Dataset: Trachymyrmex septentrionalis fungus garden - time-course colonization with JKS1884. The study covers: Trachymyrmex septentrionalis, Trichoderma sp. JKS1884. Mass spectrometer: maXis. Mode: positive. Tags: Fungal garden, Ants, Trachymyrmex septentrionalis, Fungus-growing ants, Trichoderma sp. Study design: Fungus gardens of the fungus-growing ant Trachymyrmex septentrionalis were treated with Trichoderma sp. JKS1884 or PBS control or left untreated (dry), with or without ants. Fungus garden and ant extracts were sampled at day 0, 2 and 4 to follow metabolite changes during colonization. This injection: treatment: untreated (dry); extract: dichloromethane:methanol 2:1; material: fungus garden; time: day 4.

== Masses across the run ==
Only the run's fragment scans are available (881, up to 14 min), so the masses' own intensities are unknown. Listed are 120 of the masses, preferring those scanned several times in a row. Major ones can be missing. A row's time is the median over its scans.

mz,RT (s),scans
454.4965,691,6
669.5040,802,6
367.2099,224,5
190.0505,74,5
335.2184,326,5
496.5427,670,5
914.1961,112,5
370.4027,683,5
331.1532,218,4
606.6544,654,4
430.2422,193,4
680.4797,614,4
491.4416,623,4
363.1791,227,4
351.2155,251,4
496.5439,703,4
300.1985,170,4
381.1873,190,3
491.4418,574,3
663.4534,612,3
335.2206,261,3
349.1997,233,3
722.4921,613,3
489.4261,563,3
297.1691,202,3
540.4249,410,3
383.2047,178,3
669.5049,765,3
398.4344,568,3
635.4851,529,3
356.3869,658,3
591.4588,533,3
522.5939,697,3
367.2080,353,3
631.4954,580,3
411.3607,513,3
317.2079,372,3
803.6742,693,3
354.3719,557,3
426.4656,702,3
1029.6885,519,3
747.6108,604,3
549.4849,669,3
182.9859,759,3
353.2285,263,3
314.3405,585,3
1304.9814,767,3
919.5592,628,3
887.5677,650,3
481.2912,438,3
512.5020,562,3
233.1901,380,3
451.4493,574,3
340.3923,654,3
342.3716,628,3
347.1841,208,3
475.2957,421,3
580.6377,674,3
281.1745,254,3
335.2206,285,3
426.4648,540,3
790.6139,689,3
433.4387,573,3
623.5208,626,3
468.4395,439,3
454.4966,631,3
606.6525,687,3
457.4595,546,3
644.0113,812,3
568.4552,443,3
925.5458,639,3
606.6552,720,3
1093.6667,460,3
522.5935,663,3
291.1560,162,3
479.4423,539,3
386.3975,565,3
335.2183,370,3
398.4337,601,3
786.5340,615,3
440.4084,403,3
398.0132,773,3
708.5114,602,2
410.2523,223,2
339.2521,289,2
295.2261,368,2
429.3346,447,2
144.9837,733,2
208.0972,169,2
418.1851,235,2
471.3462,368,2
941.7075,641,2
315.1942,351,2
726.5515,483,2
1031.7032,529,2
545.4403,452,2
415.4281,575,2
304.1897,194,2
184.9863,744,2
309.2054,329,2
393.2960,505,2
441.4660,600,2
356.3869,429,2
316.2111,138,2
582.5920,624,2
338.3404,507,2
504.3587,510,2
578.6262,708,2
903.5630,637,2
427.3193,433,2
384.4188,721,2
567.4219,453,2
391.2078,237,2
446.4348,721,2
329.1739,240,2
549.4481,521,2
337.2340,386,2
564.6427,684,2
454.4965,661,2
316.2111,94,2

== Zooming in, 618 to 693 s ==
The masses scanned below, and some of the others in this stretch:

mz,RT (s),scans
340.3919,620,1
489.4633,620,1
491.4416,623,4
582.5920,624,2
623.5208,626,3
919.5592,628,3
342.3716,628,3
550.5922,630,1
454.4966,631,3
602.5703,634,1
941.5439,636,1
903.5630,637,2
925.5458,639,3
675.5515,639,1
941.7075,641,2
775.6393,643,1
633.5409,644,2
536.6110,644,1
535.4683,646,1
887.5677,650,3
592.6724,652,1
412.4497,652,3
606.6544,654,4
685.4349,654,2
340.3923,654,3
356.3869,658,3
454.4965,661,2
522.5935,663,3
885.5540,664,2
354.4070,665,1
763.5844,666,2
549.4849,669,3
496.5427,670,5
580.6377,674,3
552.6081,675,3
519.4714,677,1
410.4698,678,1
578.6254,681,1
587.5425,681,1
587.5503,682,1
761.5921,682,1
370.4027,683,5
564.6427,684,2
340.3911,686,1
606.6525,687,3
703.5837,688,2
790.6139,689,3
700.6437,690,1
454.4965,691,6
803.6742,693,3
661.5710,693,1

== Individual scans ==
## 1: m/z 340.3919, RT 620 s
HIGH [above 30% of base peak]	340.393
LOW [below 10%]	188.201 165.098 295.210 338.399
Best ion formula, uncertain: C23H50N+. This scan alone may not settle the call.

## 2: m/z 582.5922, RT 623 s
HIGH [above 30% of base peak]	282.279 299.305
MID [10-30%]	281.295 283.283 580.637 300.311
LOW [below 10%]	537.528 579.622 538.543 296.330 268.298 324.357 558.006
Fragments: 299.305 C18H39N2O+, 282.279 C18H36NO+, 281.295 C18H37N2+. [M+NH4]+ of C36H72N2O2; a weak lead is N-[2-(hexadecanoylamino)ethyl]octadecanamide, CCCCCCCCCCCCCCCCCC(=O)NCCNC(=O)CCCCCCCCCCCCCCC or something close to it. (p = 0.69)

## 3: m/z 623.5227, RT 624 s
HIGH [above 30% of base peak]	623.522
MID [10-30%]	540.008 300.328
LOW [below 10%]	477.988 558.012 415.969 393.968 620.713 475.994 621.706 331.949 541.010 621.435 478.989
Likely inorganic or metal-containing ion. (p = 0.80)

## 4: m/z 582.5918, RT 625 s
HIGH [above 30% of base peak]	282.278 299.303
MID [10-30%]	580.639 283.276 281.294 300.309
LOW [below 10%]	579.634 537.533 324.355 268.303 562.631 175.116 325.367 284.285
Best ion formula, uncertain: C36H76N3O2+. This scan alone may not settle the call.

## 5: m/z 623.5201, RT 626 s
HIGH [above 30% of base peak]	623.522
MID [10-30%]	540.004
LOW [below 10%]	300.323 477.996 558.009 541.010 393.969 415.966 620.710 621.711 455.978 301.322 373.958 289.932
Likely inorganic or metal-containing ion. This scan alone may not settle the call. (p = 0.78)

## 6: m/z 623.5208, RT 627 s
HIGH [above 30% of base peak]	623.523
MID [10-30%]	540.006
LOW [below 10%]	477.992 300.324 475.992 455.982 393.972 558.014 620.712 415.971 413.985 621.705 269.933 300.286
Likely inorganic or metal-containing ion. This scan alone may not settle the call. (p = 0.78)

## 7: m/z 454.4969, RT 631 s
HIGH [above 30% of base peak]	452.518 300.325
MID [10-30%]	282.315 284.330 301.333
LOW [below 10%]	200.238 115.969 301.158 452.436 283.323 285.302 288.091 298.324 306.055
Best ion formula, uncertain: C30H64NO+. This scan alone may not settle the call.

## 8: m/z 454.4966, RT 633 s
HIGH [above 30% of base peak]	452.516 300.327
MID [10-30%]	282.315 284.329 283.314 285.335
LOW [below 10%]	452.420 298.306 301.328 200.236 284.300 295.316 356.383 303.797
Best ion formula, uncertain: C30H64NO+. This scan alone may not settle the call.

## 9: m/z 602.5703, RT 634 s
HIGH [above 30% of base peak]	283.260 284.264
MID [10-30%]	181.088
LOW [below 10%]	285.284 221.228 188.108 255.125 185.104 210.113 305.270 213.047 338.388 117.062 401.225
Assigned product ions: 305.270 C17H37O4+, 221.228 C16H29+. Likely formula C36H72O5 ([M+NH4]+, ion C36H76NO5+). Much of the strong signal is not assigned to this ion.

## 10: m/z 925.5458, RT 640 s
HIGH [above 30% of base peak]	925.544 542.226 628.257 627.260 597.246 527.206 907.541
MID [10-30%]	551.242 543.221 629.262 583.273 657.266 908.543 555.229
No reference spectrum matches. No confident formula. Neutral losses: H2O to 907.541.

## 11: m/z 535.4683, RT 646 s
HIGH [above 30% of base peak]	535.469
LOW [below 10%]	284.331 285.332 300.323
Best ion formula, uncertain: C32H64NaO4+. This ion alone may not settle the call.

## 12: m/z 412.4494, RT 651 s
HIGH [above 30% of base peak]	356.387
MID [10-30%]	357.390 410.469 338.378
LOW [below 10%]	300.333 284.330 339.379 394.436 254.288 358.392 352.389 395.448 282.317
Best ion formula, uncertain: C27H58NO+. This scan alone may not settle the call.

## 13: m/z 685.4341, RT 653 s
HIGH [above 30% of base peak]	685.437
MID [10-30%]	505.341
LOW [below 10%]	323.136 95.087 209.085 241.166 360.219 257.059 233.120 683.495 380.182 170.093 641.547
Likely siloxane background ion. This scan alone may not settle the call. (p = 0.93)

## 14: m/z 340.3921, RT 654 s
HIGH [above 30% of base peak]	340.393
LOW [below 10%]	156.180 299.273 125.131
Best ion formula, uncertain: C23H50N+. This scan alone may not settle the call.

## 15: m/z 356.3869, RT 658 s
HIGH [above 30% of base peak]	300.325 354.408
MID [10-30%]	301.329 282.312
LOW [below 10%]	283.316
Best ion formula, uncertain: C23H50NO+. May be an in-source fragment.

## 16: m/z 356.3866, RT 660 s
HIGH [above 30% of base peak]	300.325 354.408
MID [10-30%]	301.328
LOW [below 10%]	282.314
Best ion formula, uncertain: C23H50NO+. May be an in-source fragment.

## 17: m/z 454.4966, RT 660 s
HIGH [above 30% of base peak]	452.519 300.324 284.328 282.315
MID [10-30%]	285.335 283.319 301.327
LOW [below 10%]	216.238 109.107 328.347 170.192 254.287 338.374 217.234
Best ion formula, uncertain: C30H64NO+. This scan alone may not settle the call.

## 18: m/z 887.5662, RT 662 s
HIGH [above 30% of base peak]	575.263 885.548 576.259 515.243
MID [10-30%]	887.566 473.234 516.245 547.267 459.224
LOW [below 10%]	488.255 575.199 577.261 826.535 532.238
Assigned ions: 488.255 C29H34N3O4+, 459.224 C23H31N4O6+. Best ion formula, uncertain: C55H75N4O6+.

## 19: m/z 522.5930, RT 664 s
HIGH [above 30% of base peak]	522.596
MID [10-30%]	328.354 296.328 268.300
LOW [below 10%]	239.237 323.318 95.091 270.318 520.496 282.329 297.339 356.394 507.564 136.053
The ion is C36H76N+. This scan alone may not settle the call.

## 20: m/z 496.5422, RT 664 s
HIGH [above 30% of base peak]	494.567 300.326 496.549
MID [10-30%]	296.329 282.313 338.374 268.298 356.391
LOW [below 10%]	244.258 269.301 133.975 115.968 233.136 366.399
Best ion formula, uncertain: C33H70NO+. This scan alone may not settle the call.

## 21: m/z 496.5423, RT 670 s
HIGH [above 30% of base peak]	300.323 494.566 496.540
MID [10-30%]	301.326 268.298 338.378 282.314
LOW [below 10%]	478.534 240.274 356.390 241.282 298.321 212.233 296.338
Best ion formula, uncertain: C33H70NO+. This scan alone may not settle the call.

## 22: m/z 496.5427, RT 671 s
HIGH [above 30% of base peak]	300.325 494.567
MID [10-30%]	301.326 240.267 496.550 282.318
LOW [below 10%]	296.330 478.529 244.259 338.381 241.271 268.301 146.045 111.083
Best ion formula, uncertain: C33H70NO+. This scan alone may not settle the call.

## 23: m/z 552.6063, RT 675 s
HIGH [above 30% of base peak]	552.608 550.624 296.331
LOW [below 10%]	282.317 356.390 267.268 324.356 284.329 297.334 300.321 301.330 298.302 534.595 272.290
Best ion formula, uncertain: C37H78NO+.

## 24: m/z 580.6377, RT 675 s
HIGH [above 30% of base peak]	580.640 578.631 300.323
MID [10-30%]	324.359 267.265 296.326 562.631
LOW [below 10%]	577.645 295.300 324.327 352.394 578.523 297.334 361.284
Best ion formula, uncertain: C39H82NO+. Much of the strong signal is not assigned to this ion.

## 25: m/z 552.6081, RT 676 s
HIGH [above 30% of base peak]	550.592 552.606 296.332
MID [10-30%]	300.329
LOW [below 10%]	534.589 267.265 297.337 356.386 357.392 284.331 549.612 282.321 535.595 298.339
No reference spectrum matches. Candidate ion formulas, none certain: C37H78NO+ 0.69. If right, neutral C37H77NO, [M+H]+. If C37H78NO+: peaks explained: 300.329 C19H42NO+, 296.332 C20H42N+.

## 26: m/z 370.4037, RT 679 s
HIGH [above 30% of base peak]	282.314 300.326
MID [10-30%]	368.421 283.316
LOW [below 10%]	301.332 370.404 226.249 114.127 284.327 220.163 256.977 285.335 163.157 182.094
Best ion formula, uncertain: C24H52NO+. This scan alone may not settle the call.

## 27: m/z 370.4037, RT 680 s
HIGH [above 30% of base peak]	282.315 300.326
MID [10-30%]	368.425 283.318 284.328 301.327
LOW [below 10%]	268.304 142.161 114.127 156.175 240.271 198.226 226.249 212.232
Best ion formula, uncertain: C24H52NO+. This scan alone may not settle the call. (p = 0.83)

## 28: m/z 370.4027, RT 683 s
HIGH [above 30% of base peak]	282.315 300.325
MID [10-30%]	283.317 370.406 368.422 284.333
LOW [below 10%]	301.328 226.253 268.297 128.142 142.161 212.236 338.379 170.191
Best ion formula, uncertain: C24H52NO+. This scan alone may not settle the call.

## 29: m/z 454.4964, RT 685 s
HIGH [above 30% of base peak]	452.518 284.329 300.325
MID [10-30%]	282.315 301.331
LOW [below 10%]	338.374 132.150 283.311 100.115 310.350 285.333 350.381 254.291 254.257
Best ion formula, uncertain: C30H64NO+. This scan alone may not settle the call.

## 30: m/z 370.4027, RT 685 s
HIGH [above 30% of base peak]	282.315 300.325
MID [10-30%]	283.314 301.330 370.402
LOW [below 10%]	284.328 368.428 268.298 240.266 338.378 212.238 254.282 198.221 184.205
Best ion formula, uncertain: C24H52NO+. This scan alone may not settle the call. (p = 0.86)

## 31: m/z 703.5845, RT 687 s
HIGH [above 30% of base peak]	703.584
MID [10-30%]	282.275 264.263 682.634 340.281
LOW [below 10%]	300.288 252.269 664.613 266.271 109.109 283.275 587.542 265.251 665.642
Best ion formula, uncertain: C39H79N2O8+. This scan alone may not settle the call.

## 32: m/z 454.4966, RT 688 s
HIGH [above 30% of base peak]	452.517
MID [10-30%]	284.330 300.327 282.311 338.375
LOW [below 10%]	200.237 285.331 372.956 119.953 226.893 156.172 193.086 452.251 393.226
Best ion formula, uncertain: C30H64NO+. This scan alone may not settle the call. Much of the strong signal is not assigned to this ion.

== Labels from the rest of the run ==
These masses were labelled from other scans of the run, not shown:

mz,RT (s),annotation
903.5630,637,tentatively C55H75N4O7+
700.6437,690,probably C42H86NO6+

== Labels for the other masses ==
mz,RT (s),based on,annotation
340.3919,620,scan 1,tentatively C23H50N+
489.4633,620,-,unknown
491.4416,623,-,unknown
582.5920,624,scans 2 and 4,"tentatively N-[2-(hexadecanoylamino)ethyl]octadecanamide or an isomer, C36H72N2O2 [M+NH4]+, usually a lab contaminant"
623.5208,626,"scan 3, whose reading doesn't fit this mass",unknown
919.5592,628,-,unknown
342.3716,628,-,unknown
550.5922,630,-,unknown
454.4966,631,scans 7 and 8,tentatively C30H64NO+
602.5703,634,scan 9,probably C36H72O5 [M+NH4]+ (the spectrum may be mixed)
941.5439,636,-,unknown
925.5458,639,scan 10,unknown
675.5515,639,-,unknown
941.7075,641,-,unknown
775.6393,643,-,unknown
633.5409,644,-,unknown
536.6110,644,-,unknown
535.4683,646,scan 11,tentatively C32H64NaO4+
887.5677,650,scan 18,tentatively C55H75N4O6+
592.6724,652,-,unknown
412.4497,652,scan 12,tentatively C27H58NO+
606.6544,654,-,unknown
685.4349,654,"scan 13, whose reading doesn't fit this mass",unknown
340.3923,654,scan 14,tentatively C23H50N+
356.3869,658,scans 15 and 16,tentatively C23H50NO+
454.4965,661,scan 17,tentatively C30H64NO+
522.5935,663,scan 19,probably C36H76N+
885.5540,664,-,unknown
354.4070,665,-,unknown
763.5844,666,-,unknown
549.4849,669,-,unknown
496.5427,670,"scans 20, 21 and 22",tentatively C33H70NO+
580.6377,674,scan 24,tentatively C39H82NO+ (the spectrum may be mixed)
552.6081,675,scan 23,tentatively C37H78NO+
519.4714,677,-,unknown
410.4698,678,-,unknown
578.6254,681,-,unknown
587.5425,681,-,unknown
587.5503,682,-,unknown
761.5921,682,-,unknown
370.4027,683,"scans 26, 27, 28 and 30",tentatively C24H52NO+
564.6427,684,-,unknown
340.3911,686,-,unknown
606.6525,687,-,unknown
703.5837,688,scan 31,tentatively C39H79N2O8+
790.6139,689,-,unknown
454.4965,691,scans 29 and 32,tentatively C30H64NO+
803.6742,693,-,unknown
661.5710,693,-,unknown